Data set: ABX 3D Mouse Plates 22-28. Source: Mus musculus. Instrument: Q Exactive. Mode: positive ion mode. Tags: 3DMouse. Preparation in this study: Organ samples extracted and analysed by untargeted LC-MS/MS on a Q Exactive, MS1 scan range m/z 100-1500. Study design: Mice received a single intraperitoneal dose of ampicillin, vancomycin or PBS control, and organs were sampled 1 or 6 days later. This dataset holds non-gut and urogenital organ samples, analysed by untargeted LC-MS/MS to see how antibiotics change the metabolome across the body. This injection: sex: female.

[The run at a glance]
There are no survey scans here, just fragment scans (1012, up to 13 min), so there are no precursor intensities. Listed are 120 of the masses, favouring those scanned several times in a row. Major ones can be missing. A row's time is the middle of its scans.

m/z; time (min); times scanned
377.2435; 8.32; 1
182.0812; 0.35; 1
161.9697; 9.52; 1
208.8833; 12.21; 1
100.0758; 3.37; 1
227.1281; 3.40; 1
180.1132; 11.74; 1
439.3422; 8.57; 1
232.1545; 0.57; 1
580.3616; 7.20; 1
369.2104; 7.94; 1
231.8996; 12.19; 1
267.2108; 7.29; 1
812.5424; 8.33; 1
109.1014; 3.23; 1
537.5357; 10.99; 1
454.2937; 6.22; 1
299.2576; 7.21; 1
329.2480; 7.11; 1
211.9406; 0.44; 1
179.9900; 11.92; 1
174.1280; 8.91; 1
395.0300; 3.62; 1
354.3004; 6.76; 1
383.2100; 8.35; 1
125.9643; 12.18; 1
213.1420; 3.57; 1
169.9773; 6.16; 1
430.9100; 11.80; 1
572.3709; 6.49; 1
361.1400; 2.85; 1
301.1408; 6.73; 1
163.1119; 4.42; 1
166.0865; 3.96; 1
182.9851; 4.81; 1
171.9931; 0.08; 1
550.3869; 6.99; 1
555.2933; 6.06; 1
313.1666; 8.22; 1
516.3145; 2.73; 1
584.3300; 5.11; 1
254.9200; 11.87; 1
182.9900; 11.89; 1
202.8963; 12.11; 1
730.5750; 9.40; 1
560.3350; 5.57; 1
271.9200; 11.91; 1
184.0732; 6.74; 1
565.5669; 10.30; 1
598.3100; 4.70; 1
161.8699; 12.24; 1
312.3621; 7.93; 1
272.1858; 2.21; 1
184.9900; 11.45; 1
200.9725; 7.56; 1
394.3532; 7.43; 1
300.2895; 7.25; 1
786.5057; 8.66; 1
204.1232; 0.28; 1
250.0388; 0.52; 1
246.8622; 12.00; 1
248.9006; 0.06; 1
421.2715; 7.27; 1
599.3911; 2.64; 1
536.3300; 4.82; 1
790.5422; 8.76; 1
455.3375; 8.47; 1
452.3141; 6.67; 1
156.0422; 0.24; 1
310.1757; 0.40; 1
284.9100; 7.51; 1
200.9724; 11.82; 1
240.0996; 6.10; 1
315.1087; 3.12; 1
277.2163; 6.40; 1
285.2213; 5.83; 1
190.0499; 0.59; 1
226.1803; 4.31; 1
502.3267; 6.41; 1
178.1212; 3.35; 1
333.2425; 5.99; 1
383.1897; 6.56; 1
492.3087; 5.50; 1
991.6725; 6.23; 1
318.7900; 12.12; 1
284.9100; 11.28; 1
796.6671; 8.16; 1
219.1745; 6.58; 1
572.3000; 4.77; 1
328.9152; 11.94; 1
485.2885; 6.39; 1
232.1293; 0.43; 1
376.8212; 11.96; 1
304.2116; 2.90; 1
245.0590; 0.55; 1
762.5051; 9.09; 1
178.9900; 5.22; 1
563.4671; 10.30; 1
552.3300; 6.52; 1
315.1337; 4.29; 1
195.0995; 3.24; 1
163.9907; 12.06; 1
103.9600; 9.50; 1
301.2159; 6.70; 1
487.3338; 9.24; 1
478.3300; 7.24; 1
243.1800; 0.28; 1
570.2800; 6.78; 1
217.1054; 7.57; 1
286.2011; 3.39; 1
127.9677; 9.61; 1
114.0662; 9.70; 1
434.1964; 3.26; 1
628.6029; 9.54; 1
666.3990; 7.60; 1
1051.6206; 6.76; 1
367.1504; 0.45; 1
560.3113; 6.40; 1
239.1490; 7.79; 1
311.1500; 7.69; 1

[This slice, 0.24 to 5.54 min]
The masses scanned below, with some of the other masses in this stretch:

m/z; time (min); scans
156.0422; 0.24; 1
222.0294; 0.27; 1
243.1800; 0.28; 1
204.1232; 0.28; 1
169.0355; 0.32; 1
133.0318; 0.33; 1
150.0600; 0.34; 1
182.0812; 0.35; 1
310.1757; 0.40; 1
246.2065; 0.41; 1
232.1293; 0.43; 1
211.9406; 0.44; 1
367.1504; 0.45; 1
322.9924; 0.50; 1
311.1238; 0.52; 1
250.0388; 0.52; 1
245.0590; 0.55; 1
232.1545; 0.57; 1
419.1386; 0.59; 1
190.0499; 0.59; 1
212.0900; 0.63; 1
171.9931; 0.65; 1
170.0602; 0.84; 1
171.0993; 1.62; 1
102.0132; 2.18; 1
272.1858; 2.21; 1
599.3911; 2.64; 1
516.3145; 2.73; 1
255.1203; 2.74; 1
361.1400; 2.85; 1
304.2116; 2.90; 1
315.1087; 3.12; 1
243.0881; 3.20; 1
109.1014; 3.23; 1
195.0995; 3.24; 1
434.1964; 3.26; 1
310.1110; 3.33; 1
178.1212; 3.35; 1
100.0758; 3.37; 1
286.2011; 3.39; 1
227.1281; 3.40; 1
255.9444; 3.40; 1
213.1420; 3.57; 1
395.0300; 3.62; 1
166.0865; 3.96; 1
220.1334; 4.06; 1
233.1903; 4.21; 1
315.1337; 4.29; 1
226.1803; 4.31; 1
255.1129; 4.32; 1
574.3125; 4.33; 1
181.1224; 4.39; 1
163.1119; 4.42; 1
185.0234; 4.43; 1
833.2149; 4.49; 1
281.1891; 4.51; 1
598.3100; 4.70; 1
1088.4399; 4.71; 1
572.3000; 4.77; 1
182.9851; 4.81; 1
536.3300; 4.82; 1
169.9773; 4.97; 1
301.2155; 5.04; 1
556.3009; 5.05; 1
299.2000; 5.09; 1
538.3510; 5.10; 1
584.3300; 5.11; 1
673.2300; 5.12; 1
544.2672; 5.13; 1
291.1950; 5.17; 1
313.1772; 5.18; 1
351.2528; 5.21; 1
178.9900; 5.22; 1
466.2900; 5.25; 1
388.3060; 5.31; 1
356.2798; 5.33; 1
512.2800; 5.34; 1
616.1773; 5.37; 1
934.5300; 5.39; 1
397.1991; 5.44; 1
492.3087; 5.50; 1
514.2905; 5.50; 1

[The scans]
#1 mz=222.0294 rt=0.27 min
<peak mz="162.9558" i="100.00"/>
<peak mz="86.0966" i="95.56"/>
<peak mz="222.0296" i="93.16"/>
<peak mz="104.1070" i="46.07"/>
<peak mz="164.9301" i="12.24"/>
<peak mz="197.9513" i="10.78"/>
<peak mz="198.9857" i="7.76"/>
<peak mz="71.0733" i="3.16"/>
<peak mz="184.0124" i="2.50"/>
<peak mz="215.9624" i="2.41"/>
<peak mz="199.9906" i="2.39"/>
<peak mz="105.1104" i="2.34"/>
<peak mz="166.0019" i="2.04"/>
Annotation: Likely Phosphocholine, C[N+](C)(C)CCOP(=O)([O-])O (C5H14NO4P, [M+K]+).
Chance of each structure for C5H14NO4P [M+K]+: Phosphocholine, C[N+](C)(C)CCOP(=O)([O-])O 89% | other 11%
Peaks: 222.0296: C5H14KNO4P+ precursor | 162.9558: C2H5KO4P+ (loss of C3H9N) | 104.1070: C5H14NO+ choline | 86.0966: C5H12N+

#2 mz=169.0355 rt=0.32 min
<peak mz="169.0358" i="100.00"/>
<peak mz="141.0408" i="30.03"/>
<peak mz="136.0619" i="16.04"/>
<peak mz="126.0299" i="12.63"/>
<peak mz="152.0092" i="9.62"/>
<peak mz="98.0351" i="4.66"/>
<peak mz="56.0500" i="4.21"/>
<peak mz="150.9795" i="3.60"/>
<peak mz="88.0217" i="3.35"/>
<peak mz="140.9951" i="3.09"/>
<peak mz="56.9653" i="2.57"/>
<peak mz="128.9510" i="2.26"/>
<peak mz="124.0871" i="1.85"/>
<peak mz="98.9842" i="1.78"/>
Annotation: Likely Uric acid, O=c1[nH]c(=O)c2[nH]c(O)nc2[nH]1 (C5H4N4O3, [M+H]+). A better scan would help confirm this.
Chance of each structure for C5H4N4O3 [M+H]+: Uric acid, O=c1[nH]c(=O)c2[nH]c(O)nc2[nH]1 78% | other 22%
Peaks: 169.0358: C5H5N4O3+ precursor | 141.0408: C4H5N4O2+ (loss of CO) | 126.0299: C4H4N3O2+ (loss of HNCO) | 98.0351: C3H4N3O+ (loss of C2HNO2)

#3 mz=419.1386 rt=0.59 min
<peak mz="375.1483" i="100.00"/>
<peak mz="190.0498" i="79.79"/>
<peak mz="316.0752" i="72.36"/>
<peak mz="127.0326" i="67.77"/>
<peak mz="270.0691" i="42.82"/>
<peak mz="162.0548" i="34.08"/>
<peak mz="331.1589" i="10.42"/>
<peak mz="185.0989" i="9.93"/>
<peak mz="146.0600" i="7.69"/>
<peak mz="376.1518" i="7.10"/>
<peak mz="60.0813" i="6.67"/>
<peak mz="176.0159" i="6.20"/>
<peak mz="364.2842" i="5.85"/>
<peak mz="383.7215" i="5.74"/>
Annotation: Formula candidates: C19H23N4O5S+, score 0.76. If right, neutral C19H22N4O5S, [M+H]+. Under C19H23N4O5S+: assigned product ions: 375.1483 C18H23N4O3S+, 331.1589 C17H23N4OS+, 316.0752 C15H14N3O3S+, 270.0691 C14H12N3OS+, 190.0498 C10H8NO3+, 185.0989 C10H17OS+, 176.0159 C9H6NOS+, 162.0548 C9H8NO2+, 146.0600 C9H8NO+, 127.0326 C5H7N2S+, 60.0813 C3H10N+. Neutral losses: CO2 to 375.1483.

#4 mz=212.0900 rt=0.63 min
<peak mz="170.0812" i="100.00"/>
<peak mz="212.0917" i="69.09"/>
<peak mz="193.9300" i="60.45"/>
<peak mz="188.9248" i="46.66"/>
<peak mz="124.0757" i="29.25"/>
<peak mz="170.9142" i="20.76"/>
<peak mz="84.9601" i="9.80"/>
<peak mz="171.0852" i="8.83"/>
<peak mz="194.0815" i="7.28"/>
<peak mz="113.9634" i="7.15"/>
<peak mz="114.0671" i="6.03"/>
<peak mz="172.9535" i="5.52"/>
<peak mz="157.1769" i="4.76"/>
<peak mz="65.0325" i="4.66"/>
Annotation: Likely formula C10H13NO4 ([M+H]+, ion C10H14NO4+).
Peaks: 212.0917: C10H14NO4+ precursor | 194.0815: C10H12NO3+ (loss of H2O) | 170.0812: C8H12NO3+ (loss of C2H2O) | 124.0757: C7H10NO+ (loss of C3H4O3)

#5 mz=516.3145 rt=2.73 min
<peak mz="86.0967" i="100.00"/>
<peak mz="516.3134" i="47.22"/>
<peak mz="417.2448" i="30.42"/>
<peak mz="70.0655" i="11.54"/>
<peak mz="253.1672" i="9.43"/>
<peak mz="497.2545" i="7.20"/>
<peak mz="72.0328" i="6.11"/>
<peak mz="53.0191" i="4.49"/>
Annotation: Likely formula C22H41N7O7 ([M+H]+, ion C22H42N7O7+). A better scan would help confirm this.
Peaks: 516.3134: C22H42N7O7+ precursor | 417.2448: C17H33N6O6+ (loss of C5H9NO) | 86.0967: C5H12N+ | 70.0655: C4H8N+

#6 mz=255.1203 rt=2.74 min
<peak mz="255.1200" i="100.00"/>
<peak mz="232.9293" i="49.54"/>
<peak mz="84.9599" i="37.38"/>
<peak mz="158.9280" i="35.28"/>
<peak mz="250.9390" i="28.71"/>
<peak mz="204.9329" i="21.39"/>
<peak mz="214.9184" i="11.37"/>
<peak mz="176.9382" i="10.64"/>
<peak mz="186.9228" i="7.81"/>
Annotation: Reads as inorganic or metal-containing ion.

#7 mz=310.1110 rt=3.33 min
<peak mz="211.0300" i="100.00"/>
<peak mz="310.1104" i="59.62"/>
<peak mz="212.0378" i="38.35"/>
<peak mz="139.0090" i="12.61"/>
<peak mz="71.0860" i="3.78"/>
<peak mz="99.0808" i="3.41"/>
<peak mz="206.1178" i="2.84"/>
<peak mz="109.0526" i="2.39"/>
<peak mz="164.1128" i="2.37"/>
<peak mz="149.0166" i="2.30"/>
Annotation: Formula candidates: C15H20NO4S+, score 0.89. If right, neutral C15H19NO4S, [M+H]+.

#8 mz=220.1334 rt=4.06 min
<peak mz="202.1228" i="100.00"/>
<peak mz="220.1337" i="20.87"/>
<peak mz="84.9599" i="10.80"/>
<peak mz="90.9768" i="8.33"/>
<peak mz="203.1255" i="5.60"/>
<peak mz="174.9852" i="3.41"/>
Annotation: Likely formula C13H17NO2 ([M+H]+, ion C13H18NO2+).
Peaks: 220.1337: C13H18NO2+ precursor | 202.1228: C13H16NO+ (loss of H2O)

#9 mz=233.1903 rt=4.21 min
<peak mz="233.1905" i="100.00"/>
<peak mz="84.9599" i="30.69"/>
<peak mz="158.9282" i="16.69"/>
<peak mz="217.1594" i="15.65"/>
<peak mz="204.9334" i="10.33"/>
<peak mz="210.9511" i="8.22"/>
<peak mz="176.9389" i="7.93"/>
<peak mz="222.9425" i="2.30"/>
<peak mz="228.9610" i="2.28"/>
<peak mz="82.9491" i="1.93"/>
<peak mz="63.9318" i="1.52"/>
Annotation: Ion formula probably C16H25O+. A better scan would help confirm this.

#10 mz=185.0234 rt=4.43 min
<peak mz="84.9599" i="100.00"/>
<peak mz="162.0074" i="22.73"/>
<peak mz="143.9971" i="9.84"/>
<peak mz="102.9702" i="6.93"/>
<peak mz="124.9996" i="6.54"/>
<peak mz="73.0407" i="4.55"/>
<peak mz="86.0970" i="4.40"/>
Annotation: Probably not a sample metabolite as such: calcium adduct ion, CaC5H9N2O3+.

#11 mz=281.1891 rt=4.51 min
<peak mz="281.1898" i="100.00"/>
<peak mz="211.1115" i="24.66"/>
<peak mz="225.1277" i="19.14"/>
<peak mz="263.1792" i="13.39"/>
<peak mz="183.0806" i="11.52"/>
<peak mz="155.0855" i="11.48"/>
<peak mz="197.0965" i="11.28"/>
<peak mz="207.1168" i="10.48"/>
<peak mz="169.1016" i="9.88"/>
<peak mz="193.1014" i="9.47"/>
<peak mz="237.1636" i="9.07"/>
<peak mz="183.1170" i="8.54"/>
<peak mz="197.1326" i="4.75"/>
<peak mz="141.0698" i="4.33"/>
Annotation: [M+H-2H2O]+ of C20H28O3; a weak lead is 15-deoxy-PGJ2, CCCCCC=CC=C1C(=O)C=CC1CC=CCCCC(=O)O or something close to it.
Chance of each structure for C20H28O3 [M+H-2H2O]+: 15-deoxy-PGJ2, CCCCCC=CC=C1C(=O)C=CC1CC=CCCCC(=O)O 21% | other 79%
Peaks: 281.1898: C20H25O+ precursor | 263.1792: C20H23+ (loss of H2O) | 237.1636: C18H21+ (loss of C2H4O) | 225.1277: C16H17O+ (loss of C4H8) | 211.1115: C15H15O+ (loss of C5H10) | 207.1168: C16H15+ (loss of C4H10O) | 197.1326: C15H17+ (loss of C5H8O) | 197.0965: C14H13O+ (loss of C6H12) | 193.1014: C15H13+ (loss of C5H12O) | 183.1170: C14H15+ (loss of C6H10O) | 183.0806: C13H11O+ (loss of C7H14) | 169.1016: C13H13+ | 155.0855: C12H11+ | 141.0698: C11H9+

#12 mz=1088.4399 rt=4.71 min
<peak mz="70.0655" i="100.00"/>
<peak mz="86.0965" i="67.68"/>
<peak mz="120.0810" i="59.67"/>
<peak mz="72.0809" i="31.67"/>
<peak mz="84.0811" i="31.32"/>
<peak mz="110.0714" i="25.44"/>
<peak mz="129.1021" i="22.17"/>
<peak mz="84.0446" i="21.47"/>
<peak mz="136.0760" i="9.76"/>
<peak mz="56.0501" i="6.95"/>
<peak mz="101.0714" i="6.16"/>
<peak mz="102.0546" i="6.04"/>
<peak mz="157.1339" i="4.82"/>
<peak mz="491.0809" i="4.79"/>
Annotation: Small ions: 136.0760 C8H10NO+, 129.1021 C6H13N2O+, 120.0810 C8H10N+, 110.0714 C5H8N3+, 102.0546 C4H8NO2+, 101.0714 C4H9N2O+, 86.0965 C5H12N+, 84.0811 C5H10N+, 84.0446 C4H6NO+, 72.0809 C4H10N+, 70.0655 C4H8N+, 56.0501 C3H6N+. Commonly read as 120.0810 (phenylalanine immonium), 110.0714 (histidine immonium), 86.0965 (leucine or isoleucine immonium), though other structures fit.

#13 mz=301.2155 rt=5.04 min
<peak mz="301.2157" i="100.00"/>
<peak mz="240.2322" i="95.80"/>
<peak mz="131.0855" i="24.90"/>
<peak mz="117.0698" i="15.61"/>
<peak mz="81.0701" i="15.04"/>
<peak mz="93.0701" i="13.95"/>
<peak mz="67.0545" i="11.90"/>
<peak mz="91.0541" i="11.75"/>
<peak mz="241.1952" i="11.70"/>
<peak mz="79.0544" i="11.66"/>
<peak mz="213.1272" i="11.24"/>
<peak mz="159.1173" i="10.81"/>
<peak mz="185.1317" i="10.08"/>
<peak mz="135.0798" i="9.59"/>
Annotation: Ion formula probably C20H29O2+.
Peaks: 301.2157: C20H29O2+ precursor | 241.1952: C18H25+ (loss of C2H4O2) | 213.1272: C15H17O+ (loss of C5H12O) | 159.1173: C12H15+ | 135.0798: C9H11O+ | 131.0855: C10H11+ | 117.0698: C9H9+ | 93.0701: C7H9+ | 91.0541: C7H7+ | 81.0701: C6H9+ | 79.0544: C6H7+ | 67.0545: C5H7+

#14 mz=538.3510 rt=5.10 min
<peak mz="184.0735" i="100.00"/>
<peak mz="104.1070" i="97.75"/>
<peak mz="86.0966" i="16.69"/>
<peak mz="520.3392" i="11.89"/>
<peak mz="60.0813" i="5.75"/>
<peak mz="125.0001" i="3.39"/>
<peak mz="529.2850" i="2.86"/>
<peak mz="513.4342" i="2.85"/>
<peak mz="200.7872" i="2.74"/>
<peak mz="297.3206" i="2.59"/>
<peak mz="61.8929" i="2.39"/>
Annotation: [M+H]+ of LPC 18:1;O, C26H52NO8P.
Peaks: 520.3392: C26H51NO7P+ (loss of H2O) | 184.0735: C5H15NO4P+ | 104.1070: C5H14NO+ | 86.0966: C5H12N+ | 60.0813: C3H10N+

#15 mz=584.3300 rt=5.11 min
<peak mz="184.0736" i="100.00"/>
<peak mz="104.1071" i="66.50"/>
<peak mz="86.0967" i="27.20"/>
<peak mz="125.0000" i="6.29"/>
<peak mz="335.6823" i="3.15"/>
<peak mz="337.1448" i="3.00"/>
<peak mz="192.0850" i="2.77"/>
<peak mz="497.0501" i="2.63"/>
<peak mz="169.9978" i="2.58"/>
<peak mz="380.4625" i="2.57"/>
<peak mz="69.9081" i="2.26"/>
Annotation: Small ions: 104.1071 C5H14NO+, 86.0967 C5H12N+. Commonly read as 104.1071 (choline), though other structures fit.

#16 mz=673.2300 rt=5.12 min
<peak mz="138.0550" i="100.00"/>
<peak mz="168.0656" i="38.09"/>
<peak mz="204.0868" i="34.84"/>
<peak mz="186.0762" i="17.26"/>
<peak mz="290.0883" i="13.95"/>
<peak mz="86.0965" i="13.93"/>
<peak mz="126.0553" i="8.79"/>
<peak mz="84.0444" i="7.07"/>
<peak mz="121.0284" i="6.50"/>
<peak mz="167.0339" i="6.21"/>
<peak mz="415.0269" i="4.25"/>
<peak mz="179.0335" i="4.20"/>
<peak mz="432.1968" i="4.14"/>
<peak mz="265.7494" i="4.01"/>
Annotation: Composition C25H41N2O19+; not identified further. Class: Organooxygen compounds.
Chance of each structure for C25H42N2O20 [M+H-H2O]+: beta-Neup5Gc-(2->6)-Galp-(1->4)-GlcpNAc, CC(=O)NC1C(O)OC(CO)C(OC2OC(COC3(C(=O)O)CC(O)C(NC(=O)CO)C(C(O)C(O)CO)O3)C(O)C(O)C2O)C1O 9% | alpha-Neup5Gc-(2->3)-Galp-(1->4)-GlcNAcp, CC(=O)NC1C(O)OC(CO)C(OC2OC(CO)C(O)C(OC3(C(=O)O)CC(O)C(NC(=O)CO)C(C(O)C(O)CO)O3)C2O)C1O 4% | other 87%
Peaks: 290.0883: C11H16NO8+ | 204.0868: C8H14NO5+ | 186.0762: C8H12NO4+ | 179.0335: C9H7O4+ | 168.0656: C8H10NO3+ | 167.0339: C8H7O4+ | 138.0550: C7H8NO2+ | 126.0553: C6H8NO2+ | 121.0284: C7H5O2+ | 86.0965: C5H12N+ | 84.0444: C4H6NO+

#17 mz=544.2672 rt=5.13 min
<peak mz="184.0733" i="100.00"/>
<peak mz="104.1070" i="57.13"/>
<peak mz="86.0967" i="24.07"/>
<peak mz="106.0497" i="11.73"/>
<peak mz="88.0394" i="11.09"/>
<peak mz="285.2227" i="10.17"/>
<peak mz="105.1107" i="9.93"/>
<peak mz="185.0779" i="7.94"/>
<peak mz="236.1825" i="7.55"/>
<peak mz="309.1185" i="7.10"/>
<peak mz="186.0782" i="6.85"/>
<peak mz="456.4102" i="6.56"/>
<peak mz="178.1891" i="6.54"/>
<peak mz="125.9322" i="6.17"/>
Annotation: A weak lead: LPS 20:5, C26H42NO9P, [M+H]+. A better scan would help confirm this.
Peaks: 285.2227: C20H29O+ | 184.0733: C5H15NO4P+ | 106.0497: C3H8NO3+ | 104.1070: C5H14NO+ | 88.0394: C3H6NO2+ | 86.0967: C5H12N+

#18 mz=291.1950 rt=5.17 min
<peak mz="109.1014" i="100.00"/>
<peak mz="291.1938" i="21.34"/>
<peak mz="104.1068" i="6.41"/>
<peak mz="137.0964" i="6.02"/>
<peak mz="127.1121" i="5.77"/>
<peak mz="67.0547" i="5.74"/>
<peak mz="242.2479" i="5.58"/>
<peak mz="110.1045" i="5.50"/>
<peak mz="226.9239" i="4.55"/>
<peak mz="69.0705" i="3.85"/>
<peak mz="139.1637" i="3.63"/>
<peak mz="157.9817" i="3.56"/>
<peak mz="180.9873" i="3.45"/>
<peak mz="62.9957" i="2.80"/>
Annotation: Composition C18H27O3+; not identified further.
Peaks: 291.1938: C18H27O3+ precursor | 137.0964: C9H13O+ | 127.1121: C8H15O+ | 109.1014: C8H13+ | 67.0547: C5H7+

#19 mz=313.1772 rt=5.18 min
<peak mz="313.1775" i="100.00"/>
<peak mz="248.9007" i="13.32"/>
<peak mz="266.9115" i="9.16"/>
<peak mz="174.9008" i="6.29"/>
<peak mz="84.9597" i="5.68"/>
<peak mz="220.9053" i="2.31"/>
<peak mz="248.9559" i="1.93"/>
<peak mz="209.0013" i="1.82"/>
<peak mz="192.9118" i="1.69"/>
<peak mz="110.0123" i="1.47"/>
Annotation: Composition C18H26NaO3+; not identified further. Another ion of the same compound would help confirm this.

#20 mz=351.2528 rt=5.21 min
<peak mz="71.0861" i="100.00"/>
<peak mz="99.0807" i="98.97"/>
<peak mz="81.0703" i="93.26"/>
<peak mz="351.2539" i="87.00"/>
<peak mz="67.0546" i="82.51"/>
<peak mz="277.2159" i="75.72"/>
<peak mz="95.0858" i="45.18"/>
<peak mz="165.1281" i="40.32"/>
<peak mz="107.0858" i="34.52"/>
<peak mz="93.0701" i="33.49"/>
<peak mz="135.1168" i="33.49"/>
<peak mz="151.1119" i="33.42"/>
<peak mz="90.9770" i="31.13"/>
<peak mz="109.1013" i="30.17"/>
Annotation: Composition C21H35O4+; not identified further.
Peaks: 351.2539: C21H35O4+ precursor | 277.2159: C18H29O2+ (loss of C3H6O2) | 165.1281: C11H17O+ | 151.1119: C10H15O+ | 135.1168: C10H15+ | 109.1013: C8H13+ | 107.0858: C8H11+ | 99.0807: C6H11O+ | 95.0858: C7H11+ | 93.0701: C7H9+ | 81.0703: C6H9+ | 71.0861: C5H11+ | 67.0546: C5H7+

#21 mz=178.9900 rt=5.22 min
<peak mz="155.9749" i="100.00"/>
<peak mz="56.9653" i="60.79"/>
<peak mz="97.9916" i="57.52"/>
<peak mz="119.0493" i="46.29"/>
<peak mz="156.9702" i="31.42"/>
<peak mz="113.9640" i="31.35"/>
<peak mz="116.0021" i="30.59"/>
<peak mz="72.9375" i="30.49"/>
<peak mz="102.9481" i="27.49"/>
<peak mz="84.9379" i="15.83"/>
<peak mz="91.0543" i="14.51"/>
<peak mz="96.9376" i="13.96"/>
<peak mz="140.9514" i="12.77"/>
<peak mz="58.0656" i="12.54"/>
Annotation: Reads as inorganic or metal-containing ion.

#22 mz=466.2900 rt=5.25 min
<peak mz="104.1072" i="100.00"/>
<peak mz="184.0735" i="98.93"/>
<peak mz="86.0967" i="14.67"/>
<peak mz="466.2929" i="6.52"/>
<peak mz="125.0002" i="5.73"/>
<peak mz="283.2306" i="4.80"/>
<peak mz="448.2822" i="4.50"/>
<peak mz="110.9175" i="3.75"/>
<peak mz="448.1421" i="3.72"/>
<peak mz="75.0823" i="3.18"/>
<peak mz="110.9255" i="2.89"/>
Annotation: Formula candidates: C24H40N3O6+, score 0.16. Small ions: 104.1072 C5H14NO+, 86.0967 C5H12N+. Commonly read as 104.1072 (choline), though other structures fit.

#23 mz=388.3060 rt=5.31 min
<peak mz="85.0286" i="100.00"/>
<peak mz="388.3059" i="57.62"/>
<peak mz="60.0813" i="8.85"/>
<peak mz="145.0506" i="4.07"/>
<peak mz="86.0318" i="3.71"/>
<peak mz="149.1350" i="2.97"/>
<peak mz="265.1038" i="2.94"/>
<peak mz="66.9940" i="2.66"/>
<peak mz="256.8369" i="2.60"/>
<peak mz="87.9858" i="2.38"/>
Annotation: Lipid: CAR 14:0;O (C21H41NO5, [M+H]+).
Peaks: 388.3059: C21H42NO5+ precursor | 145.0506: C6H9O4+ | 85.0286: C4H5O2+ | 60.0813: C3H10N+

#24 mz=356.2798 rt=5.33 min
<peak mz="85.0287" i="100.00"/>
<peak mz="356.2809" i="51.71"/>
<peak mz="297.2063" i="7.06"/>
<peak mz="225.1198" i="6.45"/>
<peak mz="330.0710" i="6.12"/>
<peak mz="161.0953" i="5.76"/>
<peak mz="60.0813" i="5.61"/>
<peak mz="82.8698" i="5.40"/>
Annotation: Level 3: CAR 13:1 | C20H37NO4 | [M+H]+.
Peaks: 356.2809: C20H38NO4+ precursor | 297.2063: C17H29O4+ (loss of C3H9N) | 161.0953: C11H13O+ | 85.0287: C4H5O2+ | 60.0813: C3H10N+

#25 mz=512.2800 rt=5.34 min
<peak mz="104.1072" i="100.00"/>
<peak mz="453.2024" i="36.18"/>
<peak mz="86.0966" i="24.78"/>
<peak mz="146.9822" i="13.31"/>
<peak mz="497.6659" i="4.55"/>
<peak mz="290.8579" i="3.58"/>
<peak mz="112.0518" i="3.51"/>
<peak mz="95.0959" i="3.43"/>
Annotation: Small ions: 104.1072 C5H14NO+, 86.0966 C5H12N+. Commonly read as 104.1072 (choline), 86.0966 (leucine or isoleucine immonium), though other structures fit.

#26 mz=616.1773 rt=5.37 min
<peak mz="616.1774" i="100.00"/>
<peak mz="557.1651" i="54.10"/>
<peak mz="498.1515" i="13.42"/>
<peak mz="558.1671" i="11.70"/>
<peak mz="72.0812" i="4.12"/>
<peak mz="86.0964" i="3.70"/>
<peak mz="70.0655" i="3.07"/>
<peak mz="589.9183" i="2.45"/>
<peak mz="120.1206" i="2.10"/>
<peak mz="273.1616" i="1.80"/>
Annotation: Small ions: 86.0964 C5H12N+, 72.0812 C4H10N+, 70.0655 C4H8N+.

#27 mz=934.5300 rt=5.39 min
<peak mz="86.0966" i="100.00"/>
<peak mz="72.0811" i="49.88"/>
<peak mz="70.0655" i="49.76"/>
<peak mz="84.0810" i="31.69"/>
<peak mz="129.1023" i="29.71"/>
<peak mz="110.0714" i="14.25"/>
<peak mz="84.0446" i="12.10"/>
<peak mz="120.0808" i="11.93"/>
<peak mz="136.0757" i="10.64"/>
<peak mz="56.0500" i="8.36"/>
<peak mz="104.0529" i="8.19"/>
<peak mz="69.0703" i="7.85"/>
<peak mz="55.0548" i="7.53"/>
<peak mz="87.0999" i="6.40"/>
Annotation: Small ions: 136.0757 C8H10NO+, 129.1023 C6H13N2O+, 120.0808 C8H10N+, 110.0714 C5H8N3+, 86.0966 C5H12N+, 84.0810 C5H10N+, 84.0446 C4H6NO+, 72.0811 C4H10N+, 70.0655 C4H8N+, 69.0703 C5H9+, 56.0500 C3H6N+, 55.0548 C4H7+. Commonly read as 86.0966 (leucine or isoleucine immonium), 84.0810 (lysine or pipecolate immonium), 70.0655 (proline immonium), though other structures fit.

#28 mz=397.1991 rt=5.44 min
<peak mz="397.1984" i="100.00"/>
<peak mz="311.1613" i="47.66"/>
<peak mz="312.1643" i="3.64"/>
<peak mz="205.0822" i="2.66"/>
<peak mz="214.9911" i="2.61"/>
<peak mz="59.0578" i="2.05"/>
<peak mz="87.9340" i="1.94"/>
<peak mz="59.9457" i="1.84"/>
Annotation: Ion formula probably C22H30NaO5+.
Peaks: 397.1984: C22H30NaO5+ precursor | 311.1613: C18H24NaO3+ (loss of C4H6O2)

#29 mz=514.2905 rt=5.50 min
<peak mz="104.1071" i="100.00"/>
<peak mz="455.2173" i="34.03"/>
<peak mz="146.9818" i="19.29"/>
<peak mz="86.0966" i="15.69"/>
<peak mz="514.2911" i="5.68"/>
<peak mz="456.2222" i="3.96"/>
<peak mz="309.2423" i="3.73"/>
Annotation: [M+Na]+ of LPC 16:2, C24H46NO7P.
Peaks: 514.2911: C24H46NNaO7P+ precursor | 455.2173: C21H37NaO7P+ (loss of C3H9N) | 146.9818: C2H5NaO4P+ | 104.1071: C5H14NO+ | 86.0966: C5H12N+

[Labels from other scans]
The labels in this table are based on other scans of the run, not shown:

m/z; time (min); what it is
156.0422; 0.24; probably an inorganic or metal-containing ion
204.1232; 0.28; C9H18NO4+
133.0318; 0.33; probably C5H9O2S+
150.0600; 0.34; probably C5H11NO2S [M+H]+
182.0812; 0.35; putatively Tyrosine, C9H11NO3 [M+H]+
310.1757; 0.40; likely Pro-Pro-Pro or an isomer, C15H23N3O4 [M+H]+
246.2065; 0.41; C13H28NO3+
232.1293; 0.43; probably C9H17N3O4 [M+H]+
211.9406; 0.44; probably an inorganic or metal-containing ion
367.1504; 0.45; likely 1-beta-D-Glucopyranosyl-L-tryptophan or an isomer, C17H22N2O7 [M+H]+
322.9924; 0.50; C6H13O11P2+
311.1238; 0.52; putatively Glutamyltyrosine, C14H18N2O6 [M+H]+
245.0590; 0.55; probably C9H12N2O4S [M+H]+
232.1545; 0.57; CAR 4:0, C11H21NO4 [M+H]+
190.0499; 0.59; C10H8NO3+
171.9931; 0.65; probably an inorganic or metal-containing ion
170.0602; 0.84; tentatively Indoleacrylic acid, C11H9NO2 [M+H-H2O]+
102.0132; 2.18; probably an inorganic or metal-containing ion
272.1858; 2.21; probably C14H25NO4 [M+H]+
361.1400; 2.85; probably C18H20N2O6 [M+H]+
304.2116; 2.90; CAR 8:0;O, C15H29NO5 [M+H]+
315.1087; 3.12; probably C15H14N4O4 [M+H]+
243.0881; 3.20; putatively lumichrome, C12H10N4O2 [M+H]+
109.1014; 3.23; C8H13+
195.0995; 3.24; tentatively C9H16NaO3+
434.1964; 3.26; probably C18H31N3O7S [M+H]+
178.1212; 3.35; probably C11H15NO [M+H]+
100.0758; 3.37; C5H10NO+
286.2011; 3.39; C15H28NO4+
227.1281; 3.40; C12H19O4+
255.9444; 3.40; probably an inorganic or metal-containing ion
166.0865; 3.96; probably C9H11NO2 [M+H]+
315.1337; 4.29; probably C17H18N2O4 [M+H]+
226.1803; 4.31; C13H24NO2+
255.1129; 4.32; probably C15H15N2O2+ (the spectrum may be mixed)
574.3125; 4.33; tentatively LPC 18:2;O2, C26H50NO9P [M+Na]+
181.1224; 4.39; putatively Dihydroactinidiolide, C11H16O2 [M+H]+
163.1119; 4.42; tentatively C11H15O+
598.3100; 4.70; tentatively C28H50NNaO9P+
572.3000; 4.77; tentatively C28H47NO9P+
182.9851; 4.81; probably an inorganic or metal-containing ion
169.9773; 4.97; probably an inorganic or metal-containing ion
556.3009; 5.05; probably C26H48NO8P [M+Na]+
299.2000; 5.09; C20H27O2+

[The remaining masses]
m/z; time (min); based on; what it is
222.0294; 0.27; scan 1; likely Phosphocholine, C5H14NO4P [M+K]+
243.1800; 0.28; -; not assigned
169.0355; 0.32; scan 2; likely Uric acid, C5H4N4O3 [M+H]+
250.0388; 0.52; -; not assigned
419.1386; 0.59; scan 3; not assigned
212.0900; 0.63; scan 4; probably C10H13NO4 [M+H]+
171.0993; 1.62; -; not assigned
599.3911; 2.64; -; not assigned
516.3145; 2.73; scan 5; probably C22H41N7O7 [M+H]+
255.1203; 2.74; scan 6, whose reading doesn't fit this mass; not assigned
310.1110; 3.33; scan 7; not assigned
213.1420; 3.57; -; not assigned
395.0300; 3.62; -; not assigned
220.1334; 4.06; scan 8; probably C13H17NO2 [M+H]+
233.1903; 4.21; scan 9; tentatively C16H25O+
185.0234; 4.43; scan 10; probably a calcium adduct ion
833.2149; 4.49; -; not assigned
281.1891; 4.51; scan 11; tentatively 15-deoxy-PGJ2 or an isomer, C20H28O3 [M+H-2H2O]+
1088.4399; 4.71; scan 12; not assigned
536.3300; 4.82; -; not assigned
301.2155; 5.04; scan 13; tentatively C20H29O2+
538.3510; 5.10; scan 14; LPC 18:1;O, C26H52NO8P [M+H]+
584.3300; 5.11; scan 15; not assigned
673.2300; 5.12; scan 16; C25H41N2O19+
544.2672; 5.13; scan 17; tentatively LPS 20:5, C26H42NO9P [M+H]+
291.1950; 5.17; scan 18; C18H27O3+
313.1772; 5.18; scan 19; probably C18H26NaO3+
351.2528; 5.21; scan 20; C21H35O4+
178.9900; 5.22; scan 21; probably an inorganic or metal-containing ion
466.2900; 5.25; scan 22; not assigned
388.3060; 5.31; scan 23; CAR 14:0;O, C21H41NO5 [M+H]+
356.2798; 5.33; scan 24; CAR 13:1, C20H37NO4 [M+H]+
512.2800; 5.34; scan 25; not assigned
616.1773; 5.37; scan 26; not assigned
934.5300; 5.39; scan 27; not assigned
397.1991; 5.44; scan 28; tentatively C22H30NaO5+
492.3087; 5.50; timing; probably [M+H]+ of the molecule that gives 514.2905 (LPC 16:2)
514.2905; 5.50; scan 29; LPC 16:2, C24H46NO7P [M+Na]+

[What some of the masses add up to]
- At 5.50 min, 2 masses probably come from one molecule, LPC 16:2 (C24H46NO7P): 514.2905 [M+Na]+ and 492.3087 [M+H]+.